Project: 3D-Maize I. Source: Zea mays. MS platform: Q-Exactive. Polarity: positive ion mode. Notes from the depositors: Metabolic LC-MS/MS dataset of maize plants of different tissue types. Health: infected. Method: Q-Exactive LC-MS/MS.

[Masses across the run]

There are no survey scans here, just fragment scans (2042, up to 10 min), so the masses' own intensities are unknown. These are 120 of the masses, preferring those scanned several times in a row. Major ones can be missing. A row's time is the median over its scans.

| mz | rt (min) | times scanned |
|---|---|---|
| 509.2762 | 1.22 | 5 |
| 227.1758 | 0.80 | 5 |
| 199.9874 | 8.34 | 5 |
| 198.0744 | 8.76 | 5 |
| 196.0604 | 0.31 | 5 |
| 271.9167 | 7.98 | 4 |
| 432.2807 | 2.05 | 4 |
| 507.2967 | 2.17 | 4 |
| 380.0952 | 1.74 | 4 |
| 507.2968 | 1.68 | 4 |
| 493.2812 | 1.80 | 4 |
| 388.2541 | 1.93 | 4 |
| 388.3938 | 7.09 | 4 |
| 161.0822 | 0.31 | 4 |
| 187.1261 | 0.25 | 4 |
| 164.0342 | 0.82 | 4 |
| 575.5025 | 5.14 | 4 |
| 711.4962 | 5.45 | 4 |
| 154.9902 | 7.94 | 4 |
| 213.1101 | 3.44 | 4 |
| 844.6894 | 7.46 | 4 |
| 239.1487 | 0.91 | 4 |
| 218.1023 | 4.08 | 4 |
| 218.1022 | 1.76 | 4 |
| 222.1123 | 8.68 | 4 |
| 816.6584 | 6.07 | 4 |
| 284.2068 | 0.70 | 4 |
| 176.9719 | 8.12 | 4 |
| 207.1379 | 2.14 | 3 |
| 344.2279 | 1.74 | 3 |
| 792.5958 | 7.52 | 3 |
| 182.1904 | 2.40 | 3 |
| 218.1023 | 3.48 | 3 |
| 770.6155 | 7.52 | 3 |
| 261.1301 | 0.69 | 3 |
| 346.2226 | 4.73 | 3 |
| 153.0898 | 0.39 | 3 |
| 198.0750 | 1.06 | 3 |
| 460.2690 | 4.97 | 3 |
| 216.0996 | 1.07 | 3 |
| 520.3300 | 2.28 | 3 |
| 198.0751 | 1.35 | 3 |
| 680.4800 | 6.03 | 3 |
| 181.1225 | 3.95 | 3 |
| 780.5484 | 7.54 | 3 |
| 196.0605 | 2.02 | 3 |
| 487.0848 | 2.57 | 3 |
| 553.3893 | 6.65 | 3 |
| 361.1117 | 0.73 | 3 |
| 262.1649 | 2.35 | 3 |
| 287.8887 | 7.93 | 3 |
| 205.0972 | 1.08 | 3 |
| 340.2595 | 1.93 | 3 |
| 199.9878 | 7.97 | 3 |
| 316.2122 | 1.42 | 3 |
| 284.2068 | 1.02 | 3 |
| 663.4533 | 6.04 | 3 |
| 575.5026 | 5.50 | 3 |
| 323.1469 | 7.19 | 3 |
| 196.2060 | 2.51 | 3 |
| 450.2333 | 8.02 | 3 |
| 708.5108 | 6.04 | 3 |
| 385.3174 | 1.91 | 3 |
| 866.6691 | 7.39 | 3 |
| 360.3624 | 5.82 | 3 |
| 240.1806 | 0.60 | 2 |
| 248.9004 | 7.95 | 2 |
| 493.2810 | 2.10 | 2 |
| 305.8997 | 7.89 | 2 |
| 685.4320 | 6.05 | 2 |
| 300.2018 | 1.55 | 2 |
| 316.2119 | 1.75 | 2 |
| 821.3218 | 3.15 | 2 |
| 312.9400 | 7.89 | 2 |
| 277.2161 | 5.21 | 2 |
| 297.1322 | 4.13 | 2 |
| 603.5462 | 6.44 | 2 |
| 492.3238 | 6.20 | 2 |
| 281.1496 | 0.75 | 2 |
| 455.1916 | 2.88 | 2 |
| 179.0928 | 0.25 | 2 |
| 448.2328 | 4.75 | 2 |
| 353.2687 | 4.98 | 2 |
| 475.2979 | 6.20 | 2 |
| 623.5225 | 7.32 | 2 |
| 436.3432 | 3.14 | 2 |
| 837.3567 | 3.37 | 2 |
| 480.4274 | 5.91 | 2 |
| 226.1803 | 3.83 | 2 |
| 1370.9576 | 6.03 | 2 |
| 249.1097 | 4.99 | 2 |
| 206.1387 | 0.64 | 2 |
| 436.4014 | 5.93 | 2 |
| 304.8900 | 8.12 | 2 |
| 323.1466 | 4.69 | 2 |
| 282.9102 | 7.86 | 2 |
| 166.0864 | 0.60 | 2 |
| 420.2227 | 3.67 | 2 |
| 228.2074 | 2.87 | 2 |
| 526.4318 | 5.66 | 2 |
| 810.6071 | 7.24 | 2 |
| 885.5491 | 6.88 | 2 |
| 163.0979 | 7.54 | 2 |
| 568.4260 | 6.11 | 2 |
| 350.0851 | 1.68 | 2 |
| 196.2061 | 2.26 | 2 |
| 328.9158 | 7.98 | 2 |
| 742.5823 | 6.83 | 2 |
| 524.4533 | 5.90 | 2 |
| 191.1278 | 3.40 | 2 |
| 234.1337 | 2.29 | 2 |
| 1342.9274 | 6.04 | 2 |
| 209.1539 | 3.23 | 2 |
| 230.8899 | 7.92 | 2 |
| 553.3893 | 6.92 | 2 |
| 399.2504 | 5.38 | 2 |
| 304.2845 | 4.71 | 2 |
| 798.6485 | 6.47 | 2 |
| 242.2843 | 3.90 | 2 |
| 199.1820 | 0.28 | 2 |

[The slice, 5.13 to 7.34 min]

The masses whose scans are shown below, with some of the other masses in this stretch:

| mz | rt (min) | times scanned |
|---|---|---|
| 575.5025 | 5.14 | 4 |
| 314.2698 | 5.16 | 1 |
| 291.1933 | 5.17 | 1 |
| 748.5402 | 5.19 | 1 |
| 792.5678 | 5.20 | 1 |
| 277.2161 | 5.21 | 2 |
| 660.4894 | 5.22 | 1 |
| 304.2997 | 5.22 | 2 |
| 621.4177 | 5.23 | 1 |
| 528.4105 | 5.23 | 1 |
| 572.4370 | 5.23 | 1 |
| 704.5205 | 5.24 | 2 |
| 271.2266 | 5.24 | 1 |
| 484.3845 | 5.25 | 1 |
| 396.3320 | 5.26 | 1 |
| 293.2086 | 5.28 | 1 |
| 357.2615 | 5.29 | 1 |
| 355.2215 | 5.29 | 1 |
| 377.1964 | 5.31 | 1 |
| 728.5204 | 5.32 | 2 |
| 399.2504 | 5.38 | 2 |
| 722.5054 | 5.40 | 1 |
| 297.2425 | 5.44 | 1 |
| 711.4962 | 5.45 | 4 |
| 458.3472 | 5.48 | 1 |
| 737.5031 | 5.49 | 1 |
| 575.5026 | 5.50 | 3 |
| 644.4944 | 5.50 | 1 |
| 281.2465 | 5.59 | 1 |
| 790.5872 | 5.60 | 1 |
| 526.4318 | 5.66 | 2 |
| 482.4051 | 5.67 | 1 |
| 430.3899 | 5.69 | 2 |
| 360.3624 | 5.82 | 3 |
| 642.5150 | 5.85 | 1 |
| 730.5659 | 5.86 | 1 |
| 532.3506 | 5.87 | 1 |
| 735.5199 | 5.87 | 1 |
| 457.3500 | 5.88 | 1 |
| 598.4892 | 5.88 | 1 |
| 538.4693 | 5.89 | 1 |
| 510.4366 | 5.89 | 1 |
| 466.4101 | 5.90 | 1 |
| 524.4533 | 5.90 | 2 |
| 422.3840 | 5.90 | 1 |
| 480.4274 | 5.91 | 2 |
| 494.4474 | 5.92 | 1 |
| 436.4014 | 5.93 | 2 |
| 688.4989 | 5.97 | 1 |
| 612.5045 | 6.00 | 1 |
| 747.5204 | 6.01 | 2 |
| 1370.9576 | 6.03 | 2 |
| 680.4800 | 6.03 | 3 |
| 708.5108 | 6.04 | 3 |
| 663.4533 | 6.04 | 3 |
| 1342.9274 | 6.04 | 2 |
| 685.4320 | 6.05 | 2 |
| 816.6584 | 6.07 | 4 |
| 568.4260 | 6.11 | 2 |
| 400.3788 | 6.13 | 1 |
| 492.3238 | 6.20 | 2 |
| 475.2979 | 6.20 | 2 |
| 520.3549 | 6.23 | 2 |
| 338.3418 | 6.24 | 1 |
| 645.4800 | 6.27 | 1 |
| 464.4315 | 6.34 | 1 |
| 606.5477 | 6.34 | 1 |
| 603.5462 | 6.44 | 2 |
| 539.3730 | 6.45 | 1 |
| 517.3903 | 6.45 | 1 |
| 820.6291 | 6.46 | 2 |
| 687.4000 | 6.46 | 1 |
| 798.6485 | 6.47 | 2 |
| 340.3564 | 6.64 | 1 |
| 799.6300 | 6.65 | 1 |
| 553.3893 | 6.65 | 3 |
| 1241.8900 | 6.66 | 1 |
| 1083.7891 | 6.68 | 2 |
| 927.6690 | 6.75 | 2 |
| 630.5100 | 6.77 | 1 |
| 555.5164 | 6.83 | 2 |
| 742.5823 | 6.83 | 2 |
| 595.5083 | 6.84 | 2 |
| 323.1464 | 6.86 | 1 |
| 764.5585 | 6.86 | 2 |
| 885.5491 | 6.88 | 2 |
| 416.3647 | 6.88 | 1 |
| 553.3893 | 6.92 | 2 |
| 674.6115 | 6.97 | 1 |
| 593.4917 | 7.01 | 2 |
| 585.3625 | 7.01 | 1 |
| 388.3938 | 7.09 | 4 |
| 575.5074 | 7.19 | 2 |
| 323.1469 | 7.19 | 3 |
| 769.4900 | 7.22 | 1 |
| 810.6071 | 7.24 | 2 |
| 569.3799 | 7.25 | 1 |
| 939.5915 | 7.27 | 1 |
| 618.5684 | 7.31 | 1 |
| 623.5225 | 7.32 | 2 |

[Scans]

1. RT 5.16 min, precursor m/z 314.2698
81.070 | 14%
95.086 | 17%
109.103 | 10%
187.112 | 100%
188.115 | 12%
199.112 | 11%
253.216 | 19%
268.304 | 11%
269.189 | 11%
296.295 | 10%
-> Fragments with one fitting formula: 95.086 C7H11+, 81.070 C6H9+. Formula: undetermined. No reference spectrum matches.

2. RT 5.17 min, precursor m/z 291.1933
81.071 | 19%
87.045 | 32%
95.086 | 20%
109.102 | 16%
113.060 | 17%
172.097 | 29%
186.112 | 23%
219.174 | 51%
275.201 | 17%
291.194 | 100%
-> Fragments with one fitting formula: 113.060 C6H9O2+, 109.102 C8H13+, 95.086 C7H11+, 81.071 C6H9+. Formula: undetermined. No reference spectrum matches.

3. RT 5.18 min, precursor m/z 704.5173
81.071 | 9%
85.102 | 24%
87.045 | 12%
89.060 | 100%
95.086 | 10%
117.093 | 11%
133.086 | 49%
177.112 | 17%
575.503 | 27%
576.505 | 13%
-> [M+NH4]+ of C34H70O13; a weak lead is CCCCCCCCCCOCCOCCOCCOCCOCCOCCOCCOCCOCCOCCOCCOCCO or something close to it. (p = 0.52). Likely class: Organooxygen compounds.
Assigned peaks: 81.071 C6H9+; 85.102 C6H13+; 87.045 C4H7O2+; 89.060 C4H9O2+; 95.086 C7H11+; 133.086 C6H13O3+; 177.112 C8H17O4+

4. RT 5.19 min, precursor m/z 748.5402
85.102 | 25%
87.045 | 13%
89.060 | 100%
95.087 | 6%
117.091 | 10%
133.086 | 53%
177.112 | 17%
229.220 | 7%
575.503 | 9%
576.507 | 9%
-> Best ion formula, uncertain: C36H78NO14+. (p = 0.56).
Ranked candidates for C36H74O14 [M+NH4]+: 34% CCCCCCCCCCOCCOCCOCCOCCOCCOCCOCCOCCOCCOCCOCCOCCOCCO; 66% something else
Assigned peaks: 85.102 C6H13+; 87.045 C4H7O2+; 89.060 C4H9O2+; 117.091 C6H13O2+; 133.086 C6H13O3+; 177.112 C8H17O4+

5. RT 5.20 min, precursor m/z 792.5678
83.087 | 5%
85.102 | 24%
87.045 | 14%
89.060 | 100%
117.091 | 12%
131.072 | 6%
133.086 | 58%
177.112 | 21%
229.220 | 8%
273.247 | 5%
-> [M+NH4]+ of C38H78O15; a weak lead is CCCCCCCCCCOCCOCCOCCOCCOCCOCCOCCOCCOCCOCCOCCOCCOCCOCCO or something close to it. (p = 0.69). Likely class: Organooxygen compounds.
Assigned peaks: 85.102 C6H13+; 87.045 C4H7O2+; 89.060 C4H9O2+; 117.091 C6H13O2+; 133.086 C6H13O3+; 177.112 C8H17O4+

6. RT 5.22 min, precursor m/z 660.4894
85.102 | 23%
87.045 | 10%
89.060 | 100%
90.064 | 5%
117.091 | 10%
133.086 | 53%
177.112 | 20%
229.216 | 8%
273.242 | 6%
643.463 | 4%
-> [M+NH4]+ of C32H66O12; a weak lead is CCCCCCCCCCOCCOCCOCCOCCOCCOCCOCCOCCOCCOCCOCCO or something close to it. (p = 0.59). Likely class: Organooxygen compounds.
Assigned peaks: 85.102 C6H13+; 87.045 C4H7O2+; 89.060 C4H9O2+; 117.091 C6H13O2+; 133.086 C6H13O3+; 177.112 C8H17O4+; 229.216 C14H29O2+; 273.242 C16H33O3+; 643.463 C32H67O12+ (loss of NH3)

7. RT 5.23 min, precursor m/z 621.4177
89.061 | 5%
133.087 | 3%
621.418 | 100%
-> The ion is C30H62NaO11+. This ion alone may not settle the call.

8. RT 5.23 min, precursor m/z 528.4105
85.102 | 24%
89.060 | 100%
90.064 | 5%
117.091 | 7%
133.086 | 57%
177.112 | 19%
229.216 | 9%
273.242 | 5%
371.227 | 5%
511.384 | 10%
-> [M+NH4]+ of C26H54O9; a weak lead is CCCCCCCCCCOCCOCCOCCOCCOCCOCCOCCOCCO or something close to it. (p = 0.69). Likely class: Organooxygen compounds.
Assigned peaks: 85.102 C6H13+; 89.060 C4H9O2+; 117.091 C6H13O2+; 133.086 C6H13O3+; 177.112 C8H17O4+; 229.216 C14H29O2+; 273.242 C16H33O3+; 371.227 C16H35O9+ (loss of C10H23N); 511.384 C26H55O9+ (loss of NH3)

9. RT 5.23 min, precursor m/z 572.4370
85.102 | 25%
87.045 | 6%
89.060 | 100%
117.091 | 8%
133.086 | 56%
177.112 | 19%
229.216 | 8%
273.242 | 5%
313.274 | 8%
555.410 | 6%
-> [M+NH4]+ of C28H58O10; a weak lead is CCCCCCCCCCOCCOCCOCCOCCOCCOCCOCCOCCOCCO or something close to it. (p = 0.51). Likely class: Organooxygen compounds.
Assigned peaks: 85.102 C6H13+; 87.045 C4H7O2+; 89.060 C4H9O2+; 117.091 C6H13O2+; 133.086 C6H13O3+; 177.112 C8H17O4+; 229.216 C14H29O2+; 273.242 C16H33O3+; 313.274 C19H37O3+; 555.410 C28H59O10+ (loss of NH3)

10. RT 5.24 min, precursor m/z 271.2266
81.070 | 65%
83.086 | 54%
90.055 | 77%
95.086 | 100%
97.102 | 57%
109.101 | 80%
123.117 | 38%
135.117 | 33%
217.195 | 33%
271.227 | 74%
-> C16H31O3+; most likely C16H30O3 as [M+H]+. No structure assigned. (p = 0.88).
Assigned peaks: 81.070 C6H9+ (loss of C10H22O3); 83.086 C6H11+ (loss of C10H20O3); 95.086 C7H11+ (loss of C9H20O3); 97.102 C7H13+ (loss of C9H18O3); 109.101 C8H13+ (loss of C8H18O3); 123.117 C9H15+ (loss of C7H16O3); 135.117 C10H15+; 217.195 C16H25+ (loss of 3 H2O); 271.227 C16H31O3+ precursor

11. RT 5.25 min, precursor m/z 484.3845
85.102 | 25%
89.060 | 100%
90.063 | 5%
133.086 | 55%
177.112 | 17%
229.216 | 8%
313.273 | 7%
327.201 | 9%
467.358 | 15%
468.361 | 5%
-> [M+NH4]+ of C24H50O8; a weak lead is CCCCCCCCCCOCCOCCOCCOCCOCCOCCOCCO or something close to it. (p = 0.65). Likely class: Organooxygen compounds.
Assigned peaks: 85.102 C6H13+; 89.060 C4H9O2+; 133.086 C6H13O3+; 177.112 C8H17O4+; 229.216 C14H29O2+; 467.358 C24H51O8+ (loss of NH3)

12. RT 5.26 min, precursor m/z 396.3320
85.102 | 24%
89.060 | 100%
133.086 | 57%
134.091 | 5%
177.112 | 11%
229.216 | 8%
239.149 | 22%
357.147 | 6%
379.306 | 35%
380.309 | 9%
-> [M+NH4]+ of C20H42O6; a weak lead is 2-[2-[2-[2-(2-decoxyethoxy)ethoxy]ethoxy]ethoxy]ethanol, CCCCCCCCCCOCCOCCOCCOCCOCCO or something close to it. (p = 0.51). Likely class: Organooxygen compounds.
Assigned peaks: 85.102 C6H13+; 89.060 C4H9O2+; 133.086 C6H13O3+; 177.112 C8H17O4+; 239.149 C10H23O6+ (loss of C10H23N); 379.306 C20H43O6+ (loss of NH3)

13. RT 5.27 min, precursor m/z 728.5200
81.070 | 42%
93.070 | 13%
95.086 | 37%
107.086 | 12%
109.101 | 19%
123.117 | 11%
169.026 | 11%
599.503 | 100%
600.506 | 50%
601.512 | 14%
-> Likely CCCCCC=CCC=CCCCCCCCC(=O)OCC(COP(=O)(O)OC)OC(=O)CCCCCCCC=CCC=CCCCCC or a close isomer (C40H71O8P, [M+NH4]+). (p = 0.72).
Assigned peaks: 81.070 C6H9+; 93.070 C7H9+; 95.086 C7H11+; 107.086 C8H11+; 109.101 C8H13+; 123.117 C9H15+; 169.026 C4H10O5P+; 599.503 C39H67O4+

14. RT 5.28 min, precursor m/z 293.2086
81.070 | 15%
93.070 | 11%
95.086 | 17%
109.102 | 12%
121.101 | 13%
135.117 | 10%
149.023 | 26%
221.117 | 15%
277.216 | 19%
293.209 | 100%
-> Comes out with scan 10, and together they fit one molecule, C16H30O3, as [M+H]+ there and [M+Na]+ here. From this scan alone: Fragments with one fitting formula: 109.102 C8H13+, 95.086 C7H11+, 93.070 C7H9+, 81.070 C6H9+. Formula: undetermined. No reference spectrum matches.

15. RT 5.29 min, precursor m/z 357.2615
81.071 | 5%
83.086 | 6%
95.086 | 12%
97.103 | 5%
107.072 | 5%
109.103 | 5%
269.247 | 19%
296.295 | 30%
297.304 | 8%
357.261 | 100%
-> The ion is C18H38NaO5+. This ion alone may not settle the call.

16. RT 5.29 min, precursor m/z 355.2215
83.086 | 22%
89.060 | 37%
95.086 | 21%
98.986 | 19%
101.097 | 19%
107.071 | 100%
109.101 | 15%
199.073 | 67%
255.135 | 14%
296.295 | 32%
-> Fragments with one fitting formula: 109.101 C8H13+, 107.071 C4H11O3+, 101.097 C6H13O+, 95.086 C7H11+, 89.060 C4H9O2+, 83.086 C6H11+. Formula: undetermined. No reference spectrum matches.

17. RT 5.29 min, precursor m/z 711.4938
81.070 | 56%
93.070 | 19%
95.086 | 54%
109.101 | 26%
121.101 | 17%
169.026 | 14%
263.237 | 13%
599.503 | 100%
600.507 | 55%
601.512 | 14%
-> C40H72O8P+; most likely C40H71O8P as [M+H]+. No structure assigned. (p = 0.90). Likely class: Glycerophospholipids.
Assigned peaks: 81.070 C6H9+; 93.070 C7H9+; 95.086 C7H11+; 109.101 C8H13+; 121.101 C9H13+; 169.026 C4H10O5P+; 263.237 C18H31O+; 599.503 C39H67O4+ (loss of CH5O4P)

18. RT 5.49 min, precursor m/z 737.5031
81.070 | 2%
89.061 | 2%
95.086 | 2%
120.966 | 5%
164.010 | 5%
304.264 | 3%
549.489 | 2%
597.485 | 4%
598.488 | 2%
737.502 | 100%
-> The ion is C36H74NaO13+. This ion alone may not settle the call.

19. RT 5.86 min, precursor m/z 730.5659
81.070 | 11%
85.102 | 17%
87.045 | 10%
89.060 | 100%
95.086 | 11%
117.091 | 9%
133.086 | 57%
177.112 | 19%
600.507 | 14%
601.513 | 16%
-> [M+NH4]+ of C37H76O12; a weak lead is CCCCCCCCCCCCCCCOCCOCCOCCOCCOCCOCCOCCOCCOCCOCCOCCO or something close to it. (p = 0.52). Likely class: Organooxygen compounds.
Ranked candidates for C37H76O12 [M+NH4]+: 41% CCCCCCCCCCCCCCCOCCOCCOCCOCCOCCOCCOCCOCCOCCOCCOCCO; 59% something else
Assigned peaks: 81.070 C6H9+; 85.102 C6H13+; 87.045 C4H7O2+; 89.060 C4H9O2+; 95.086 C7H11+; 117.091 C6H13O2+; 133.086 C6H13O3+; 177.112 C8H17O4+

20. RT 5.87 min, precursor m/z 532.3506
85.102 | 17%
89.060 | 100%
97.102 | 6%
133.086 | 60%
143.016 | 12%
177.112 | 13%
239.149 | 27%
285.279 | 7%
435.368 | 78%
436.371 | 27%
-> [M+NH4]+ of C24H50O9S; a weak lead is CCCCCCCCCCCCCCOCCOCCOCCOCCOCCOS(=O)(=O)O or something close to it. (p = 0.58). Likely class: Organic sulfuric acids and derivatives.
Assigned peaks: 85.102 C6H13+; 89.060 C4H9O2+; 97.102 C7H13+; 133.086 C6H13O3+; 143.016 C6H7O2S+; 177.112 C8H17O4+; 239.149 C10H23O6+; 285.279 C18H37O2+; 435.368 C24H51O6+ (loss of H3NO3S)

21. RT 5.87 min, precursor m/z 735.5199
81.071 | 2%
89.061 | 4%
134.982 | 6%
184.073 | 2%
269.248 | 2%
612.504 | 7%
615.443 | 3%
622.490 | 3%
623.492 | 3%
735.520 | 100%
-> Appears at about the same time as scan 19, and the two masses fit one molecule, C37H76O12, as [M+NH4]+ there and [M+Na]+ here. Going by this scan only: Fragments with one fitting formula: 81.071 C6H9+. Formula: undetermined. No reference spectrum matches.

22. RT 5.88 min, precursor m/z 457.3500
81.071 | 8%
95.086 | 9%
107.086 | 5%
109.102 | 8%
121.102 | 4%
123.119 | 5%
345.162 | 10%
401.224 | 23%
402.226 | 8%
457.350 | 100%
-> Best ion formula, uncertain: C24H50NaO6+. This ion alone may not settle the call.

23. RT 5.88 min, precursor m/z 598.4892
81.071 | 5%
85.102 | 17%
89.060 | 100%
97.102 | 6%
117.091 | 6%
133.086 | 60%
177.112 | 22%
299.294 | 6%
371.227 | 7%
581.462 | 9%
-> [M+NH4]+ of C31H64O9; a weak lead is CCCCCCCCCCCCCCCOCCOCCOCCOCCOCCOCCOCCOCCO or something close to it. (p = 0.67). Likely class: Organooxygen compounds.
Assigned peaks: 81.071 C6H9+; 85.102 C6H13+; 97.102 C7H13+; 117.091 C6H13O2+; 371.227 C16H35O9+; 581.462 C31H65O9+ (loss of NH3)

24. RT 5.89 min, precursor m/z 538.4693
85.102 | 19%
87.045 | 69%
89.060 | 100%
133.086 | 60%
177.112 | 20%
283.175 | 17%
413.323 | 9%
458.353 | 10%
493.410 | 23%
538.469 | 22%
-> Best ion formula, uncertain: C29H64NO7+. The call may need more than this one scan. (p = 0.60).
Ranked candidates for C29H60O7 [M+NH4]+: 22% CCCCCCCCCCCCCCOCC(C)OCC(C)OCC(C)OCCOCCOCCO; 78% something else
Assigned peaks: 85.102 C6H13+; 87.045 C4H7O2+; 283.175 C12H27O7+; 493.410 C27H57O7+ (loss of C2H7N); 538.469 C29H64NO7+ precursor

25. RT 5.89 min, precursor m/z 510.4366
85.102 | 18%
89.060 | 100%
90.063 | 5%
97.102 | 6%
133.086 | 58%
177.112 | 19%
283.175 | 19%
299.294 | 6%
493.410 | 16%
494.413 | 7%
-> [M+NH4]+ of C27H56O7; a weak lead is CCCCCCCCCCCCCCCOCCOCCOCCOCCOCCOCCO or something close to it. (p = 0.51). Likely class: Organooxygen compounds.
Assigned peaks: 85.102 C6H13+; 97.102 C7H13+; 283.175 C12H27O7+; 493.410 C27H57O7+ (loss of NH3)

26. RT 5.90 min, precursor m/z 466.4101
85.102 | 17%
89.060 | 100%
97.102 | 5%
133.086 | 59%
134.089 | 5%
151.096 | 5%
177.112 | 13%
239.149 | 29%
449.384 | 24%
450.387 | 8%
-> [M+NH4]+ of C25H52O6; a weak lead is CCCCCCCCCCCCCCCOCCOCCOCCOCCOCCO or something close to it. (p = 0.54). Likely class: Organooxygen compounds.
Assigned peaks: 85.102 C6H13+; 97.102 C7H13+; 151.096 C6H15O4+; 239.149 C10H23O6+; 449.384 C25H53O6+ (loss of NH3)

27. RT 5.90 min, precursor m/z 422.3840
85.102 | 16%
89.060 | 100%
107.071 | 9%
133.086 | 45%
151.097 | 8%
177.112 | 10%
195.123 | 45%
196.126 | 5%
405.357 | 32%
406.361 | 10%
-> [M+NH4]+ of C23H48O5; a weak lead is 2-[2-[2-(2-pentadecoxyethoxy)ethoxy]ethoxy]ethanol, CCCCCCCCCCCCCCCOCCOCCOCCOCCO or something close to it. (p = 0.53). Likely class: Organooxygen compounds.
Assigned peaks: 85.102 C6H13+; 107.071 C4H11O3+; 151.097 C6H15O4+; 195.123 C8H19O5+; 405.357 C23H49O5+ (loss of NH3)

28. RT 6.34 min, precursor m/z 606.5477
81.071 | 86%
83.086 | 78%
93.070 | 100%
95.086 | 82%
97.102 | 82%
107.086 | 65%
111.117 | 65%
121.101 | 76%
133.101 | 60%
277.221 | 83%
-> Fragments with one fitting formula: 133.101 C10H13+, 121.101 C9H13+, 111.117 C8H15+, 107.086 C8H11+, 97.102 C7H13+, 95.086 C7H11+, 93.070 C7H9+, 83.086 C6H11+, 81.071 C6H9+. Formula: undetermined. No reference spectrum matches.

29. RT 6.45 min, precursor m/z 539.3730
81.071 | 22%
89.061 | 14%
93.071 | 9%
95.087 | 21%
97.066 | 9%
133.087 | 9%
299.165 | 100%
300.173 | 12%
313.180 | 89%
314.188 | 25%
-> Best ion formula, uncertain: C34H51O5+. (p = 0.79).
Assigned peaks: 93.071 C7H9+; 97.066 C6H9O+; 299.165 C19H23O3+; 300.173 C19H24O3+•; 313.180 C20H25O3+; 314.188 C20H26O3+•

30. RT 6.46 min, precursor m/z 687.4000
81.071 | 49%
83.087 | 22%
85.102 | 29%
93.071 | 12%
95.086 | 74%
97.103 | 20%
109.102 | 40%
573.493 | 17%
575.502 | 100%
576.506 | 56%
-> Fragments with one fitting formula: 109.102 C8H13+, 95.086 C7H11+. Formula: undetermined. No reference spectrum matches.

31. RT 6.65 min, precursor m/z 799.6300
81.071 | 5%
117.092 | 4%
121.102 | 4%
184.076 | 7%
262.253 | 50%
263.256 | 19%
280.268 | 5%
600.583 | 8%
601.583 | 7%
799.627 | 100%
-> Best ion formula, uncertain: C46H87O10+. This ion alone may not settle the call.

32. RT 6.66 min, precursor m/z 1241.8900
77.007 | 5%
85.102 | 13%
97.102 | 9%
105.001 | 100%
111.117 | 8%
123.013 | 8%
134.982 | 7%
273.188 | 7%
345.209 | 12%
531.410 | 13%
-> Fragments with one fitting formula: 111.117 C8H15+, 97.102 C7H13+, 85.102 C6H13+. Formula: undetermined. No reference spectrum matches.

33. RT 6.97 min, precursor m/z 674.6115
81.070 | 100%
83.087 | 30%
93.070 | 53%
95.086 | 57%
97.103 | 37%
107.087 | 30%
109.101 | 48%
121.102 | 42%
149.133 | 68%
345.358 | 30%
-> Fragments with one fitting formula: 149.133 C11H17+, 121.102 C9H13+, 109.101 C8H13+, 95.086 C7H11+, 93.070 C7H9+, 81.070 C6H9+. Formula: undetermined. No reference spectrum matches.

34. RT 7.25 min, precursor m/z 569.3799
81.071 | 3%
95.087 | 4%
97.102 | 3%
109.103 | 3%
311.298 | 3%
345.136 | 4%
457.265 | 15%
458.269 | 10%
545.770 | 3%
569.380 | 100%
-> The ion is C33H54NaO6+. This ion alone may not settle the call.

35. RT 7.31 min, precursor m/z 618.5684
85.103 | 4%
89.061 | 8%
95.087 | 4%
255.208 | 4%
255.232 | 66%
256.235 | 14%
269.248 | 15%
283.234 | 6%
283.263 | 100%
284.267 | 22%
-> Formula candidates: C36H76NO6+ 0.46. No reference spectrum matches.

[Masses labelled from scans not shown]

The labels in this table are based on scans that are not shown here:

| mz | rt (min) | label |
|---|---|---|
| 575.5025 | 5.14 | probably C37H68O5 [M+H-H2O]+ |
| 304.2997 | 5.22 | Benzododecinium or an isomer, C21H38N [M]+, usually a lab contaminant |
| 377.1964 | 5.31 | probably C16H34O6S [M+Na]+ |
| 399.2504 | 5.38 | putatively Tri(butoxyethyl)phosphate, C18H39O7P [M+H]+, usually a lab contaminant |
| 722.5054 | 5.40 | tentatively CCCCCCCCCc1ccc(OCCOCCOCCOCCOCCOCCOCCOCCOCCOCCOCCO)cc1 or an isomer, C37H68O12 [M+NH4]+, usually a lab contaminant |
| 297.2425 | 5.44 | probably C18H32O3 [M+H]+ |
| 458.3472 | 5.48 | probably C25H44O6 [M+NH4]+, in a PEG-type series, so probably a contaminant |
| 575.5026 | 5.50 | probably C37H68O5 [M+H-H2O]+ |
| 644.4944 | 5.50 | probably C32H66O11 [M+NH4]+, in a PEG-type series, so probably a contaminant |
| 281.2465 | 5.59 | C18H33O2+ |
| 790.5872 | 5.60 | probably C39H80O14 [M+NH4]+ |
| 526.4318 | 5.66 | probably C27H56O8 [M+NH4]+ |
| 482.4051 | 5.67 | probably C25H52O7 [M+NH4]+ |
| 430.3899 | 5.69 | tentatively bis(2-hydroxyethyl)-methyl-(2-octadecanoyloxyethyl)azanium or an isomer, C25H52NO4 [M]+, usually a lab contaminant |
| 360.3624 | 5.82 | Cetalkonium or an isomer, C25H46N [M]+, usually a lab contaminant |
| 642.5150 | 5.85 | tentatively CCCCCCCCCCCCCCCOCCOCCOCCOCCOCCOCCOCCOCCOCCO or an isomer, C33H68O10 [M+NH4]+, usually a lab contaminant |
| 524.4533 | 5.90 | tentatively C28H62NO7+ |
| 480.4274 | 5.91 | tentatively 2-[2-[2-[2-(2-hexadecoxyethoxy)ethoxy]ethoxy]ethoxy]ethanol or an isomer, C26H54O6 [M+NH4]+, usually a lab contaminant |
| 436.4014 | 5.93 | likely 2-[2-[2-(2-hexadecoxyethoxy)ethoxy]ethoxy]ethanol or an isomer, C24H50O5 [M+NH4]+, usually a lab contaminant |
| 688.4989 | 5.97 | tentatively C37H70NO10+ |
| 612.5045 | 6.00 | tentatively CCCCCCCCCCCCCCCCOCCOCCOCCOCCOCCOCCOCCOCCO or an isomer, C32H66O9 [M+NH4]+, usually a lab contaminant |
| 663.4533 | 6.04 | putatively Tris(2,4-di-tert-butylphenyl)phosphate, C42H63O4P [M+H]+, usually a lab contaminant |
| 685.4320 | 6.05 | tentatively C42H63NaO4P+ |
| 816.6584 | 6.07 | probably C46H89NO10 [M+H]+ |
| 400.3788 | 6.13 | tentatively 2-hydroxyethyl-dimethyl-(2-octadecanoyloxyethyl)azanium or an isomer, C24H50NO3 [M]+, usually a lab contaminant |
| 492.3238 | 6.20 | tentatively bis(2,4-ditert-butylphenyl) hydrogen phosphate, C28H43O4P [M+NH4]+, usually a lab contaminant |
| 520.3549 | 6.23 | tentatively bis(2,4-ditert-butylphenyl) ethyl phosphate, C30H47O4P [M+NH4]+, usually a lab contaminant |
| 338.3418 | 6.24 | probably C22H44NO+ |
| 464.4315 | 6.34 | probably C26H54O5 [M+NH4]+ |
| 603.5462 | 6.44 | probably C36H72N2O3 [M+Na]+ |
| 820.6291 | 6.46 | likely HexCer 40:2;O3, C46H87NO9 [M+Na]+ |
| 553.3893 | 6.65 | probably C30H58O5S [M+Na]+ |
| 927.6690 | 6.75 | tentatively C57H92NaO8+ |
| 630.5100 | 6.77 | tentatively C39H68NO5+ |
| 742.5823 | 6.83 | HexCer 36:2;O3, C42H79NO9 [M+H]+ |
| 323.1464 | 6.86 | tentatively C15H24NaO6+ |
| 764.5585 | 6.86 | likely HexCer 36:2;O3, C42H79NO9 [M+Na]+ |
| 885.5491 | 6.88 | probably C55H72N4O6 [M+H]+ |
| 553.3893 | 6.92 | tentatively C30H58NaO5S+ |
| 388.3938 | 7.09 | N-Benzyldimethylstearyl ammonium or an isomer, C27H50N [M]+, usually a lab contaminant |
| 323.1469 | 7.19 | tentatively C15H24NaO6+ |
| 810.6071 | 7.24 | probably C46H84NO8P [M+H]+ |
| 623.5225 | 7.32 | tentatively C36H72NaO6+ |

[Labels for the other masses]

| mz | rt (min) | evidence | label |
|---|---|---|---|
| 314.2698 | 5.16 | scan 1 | unlabelled |
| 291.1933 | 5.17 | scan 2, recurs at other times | unlabelled (perhaps background, or a peak's tail) |
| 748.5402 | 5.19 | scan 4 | tentatively C36H78NO14+ |
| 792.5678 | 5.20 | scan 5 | tentatively CCCCCCCCCCOCCOCCOCCOCCOCCOCCOCCOCCOCCOCCOCCOCCOCCOCCO or an isomer, C38H78O15 [M+NH4]+, usually a lab contaminant |
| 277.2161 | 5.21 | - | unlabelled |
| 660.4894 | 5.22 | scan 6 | tentatively CCCCCCCCCCOCCOCCOCCOCCOCCOCCOCCOCCOCCOCCOCCO or an isomer, C32H66O12 [M+NH4]+, usually a lab contaminant |
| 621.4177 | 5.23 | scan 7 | probably C30H62NaO11+ |
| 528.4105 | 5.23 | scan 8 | tentatively CCCCCCCCCCOCCOCCOCCOCCOCCOCCOCCOCCO or an isomer, C26H54O9 [M+NH4]+, usually a lab contaminant |
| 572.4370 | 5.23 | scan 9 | tentatively CCCCCCCCCCOCCOCCOCCOCCOCCOCCOCCOCCOCCO or an isomer, C28H58O10 [M+NH4]+, usually a lab contaminant |
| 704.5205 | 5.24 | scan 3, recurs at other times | tentatively CCCCCCCCCCOCCOCCOCCOCCOCCOCCOCCOCCOCCOCCOCCOCCO or an isomer, C34H70O13 [M+NH4]+, usually a lab contaminant (perhaps background, or a peak's tail) |
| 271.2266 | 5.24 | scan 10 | probably C16H30O3 [M+H]+ |
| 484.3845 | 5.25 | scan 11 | tentatively CCCCCCCCCCOCCOCCOCCOCCOCCOCCOCCO or an isomer, C24H50O8 [M+NH4]+, usually a lab contaminant |
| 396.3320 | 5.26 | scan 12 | tentatively 2-[2-[2-[2-(2-decoxyethoxy)ethoxy]ethoxy]ethoxy]ethanol or an isomer, C20H42O6 [M+NH4]+, usually a lab contaminant |
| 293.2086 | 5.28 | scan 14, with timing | probably [M+Na]+ of the molecule that gives 271.2266 (C16H30O3) |
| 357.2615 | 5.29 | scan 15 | probably C18H38NaO5+ |
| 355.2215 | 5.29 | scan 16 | unlabelled |
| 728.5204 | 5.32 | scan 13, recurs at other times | likely CCCCCC=CCC=CCCCCCCCC(=O)OCC(COP(=O)(O)OC)OC(=O)CCCCCCCC=CCC=CCCCCC or an isomer, C40H71O8P [M+NH4]+ (perhaps background, or a peak's tail) |
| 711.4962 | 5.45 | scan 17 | probably C40H71O8P [M+H]+ |
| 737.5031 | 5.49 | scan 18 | probably C36H74NaO13+ |
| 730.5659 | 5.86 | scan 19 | tentatively CCCCCCCCCCCCCCCOCCOCCOCCOCCOCCOCCOCCOCCOCCOCCOCCO or an isomer, C37H76O12 [M+NH4]+, usually a lab contaminant |
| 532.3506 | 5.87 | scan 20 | tentatively CCCCCCCCCCCCCCOCCOCCOCCOCCOCCOS(=O)(=O)O or an isomer, C24H50O9S [M+NH4]+, usually a lab contaminant |
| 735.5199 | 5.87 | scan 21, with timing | probably [M+Na]+ of the molecule that gives 730.5659 (C37H76O12), usually a lab contaminant |
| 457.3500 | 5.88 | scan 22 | tentatively C24H50NaO6+ |
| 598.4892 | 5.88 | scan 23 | tentatively CCCCCCCCCCCCCCCOCCOCCOCCOCCOCCOCCOCCOCCO or an isomer, C31H64O9 [M+NH4]+, usually a lab contaminant |
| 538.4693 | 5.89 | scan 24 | tentatively C29H64NO7+ |
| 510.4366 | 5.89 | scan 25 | tentatively CCCCCCCCCCCCCCCOCCOCCOCCOCCOCCOCCO or an isomer, C27H56O7 [M+NH4]+, usually a lab contaminant |
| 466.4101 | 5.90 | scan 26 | tentatively CCCCCCCCCCCCCCCOCCOCCOCCOCCOCCO or an isomer, C25H52O6 [M+NH4]+, usually a lab contaminant |
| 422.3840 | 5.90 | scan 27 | tentatively 2-[2-[2-(2-pentadecoxyethoxy)ethoxy]ethoxy]ethanol or an isomer, C23H48O5 [M+NH4]+, usually a lab contaminant |
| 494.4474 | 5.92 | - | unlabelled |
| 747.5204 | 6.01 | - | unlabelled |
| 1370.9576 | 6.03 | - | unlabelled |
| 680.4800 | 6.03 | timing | probably [M+NH4]+ of the molecule that gives 663.4533 (putatively Tris(2,4-di-tert-butylphenyl)phosphate), usually a lab contaminant |
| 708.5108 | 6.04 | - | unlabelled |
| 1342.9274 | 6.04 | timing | probably [2M+NH4]+ of the molecule that gives 663.4533 (putatively Tris(2,4-di-tert-butylphenyl)phosphate), usually a lab contaminant |
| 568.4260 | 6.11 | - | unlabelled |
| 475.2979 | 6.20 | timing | probably [M+H]+ of the molecule that gives 492.3238 (C28H43O4P), usually a lab contaminant |
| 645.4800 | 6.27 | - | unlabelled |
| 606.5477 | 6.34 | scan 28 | unlabelled |
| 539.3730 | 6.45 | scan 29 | tentatively C34H51O5+ |
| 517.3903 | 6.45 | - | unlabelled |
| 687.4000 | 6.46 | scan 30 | unlabelled |
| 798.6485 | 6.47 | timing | probably [M+H]+ of the molecule that gives 820.6291 (likely HexCer 40:2;O3) |
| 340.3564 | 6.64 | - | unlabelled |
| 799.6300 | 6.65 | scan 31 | tentatively C46H87O10+ |
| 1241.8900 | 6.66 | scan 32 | unlabelled |
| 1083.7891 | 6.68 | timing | probably [2M+Na]+ of the molecule that gives 553.3893 (C30H58O5S) |
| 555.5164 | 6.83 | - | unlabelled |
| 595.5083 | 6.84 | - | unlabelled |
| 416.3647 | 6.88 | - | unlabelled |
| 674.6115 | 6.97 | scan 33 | unlabelled |
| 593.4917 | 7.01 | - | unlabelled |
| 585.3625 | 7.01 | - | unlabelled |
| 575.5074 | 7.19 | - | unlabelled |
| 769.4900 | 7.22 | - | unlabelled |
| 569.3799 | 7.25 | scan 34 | probably C33H54NaO6+ |
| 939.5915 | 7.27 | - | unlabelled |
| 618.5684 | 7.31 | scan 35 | unlabelled |

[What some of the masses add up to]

- At 5.24 min, 2 masses probably come from one molecule, C16H30O3: 271.2266 [M+H]+ and 293.2086 [M+Na]+.
- At 5.86 min, 2 masses probably come from one molecule, tentatively CCCCCCCCCCCCCCCOCCOCCOCCOCCOCCOCCOCCOCCOCCOCCOCCO or an isomer (C37H76O12), usually a lab contaminant: 730.5659 [M+NH4]+ and 735.5199 [M+Na]+.
- At 6.04 min, 3 masses probably come from one molecule, putatively Tris(2,4-di-tert-butylphenyl)phosphate (C42H63O4P), usually a lab contaminant: 663.4533 [M+H]+, 680.4800 [M+NH4]+ and 1342.9274 [2M+NH4]+.
- At 6.20 min, 2 masses probably come from one molecule, tentatively bis(2,4-ditert-butylphenyl) hydrogen phosphate (C28H43O4P), usually a lab contaminant: 492.3238 [M+NH4]+ and 475.2979 [M+H]+.
- At 6.46 min, 2 masses probably come from one molecule, likely HexCer 40:2;O3 (C46H87NO9): 820.6291 [M+Na]+ and 798.6485 [M+H]+.
- At 6.65 min, 2 masses probably come from one molecule, C30H58O5S: 553.3893 [M+Na]+ and 1083.7891 [2M+Na]+.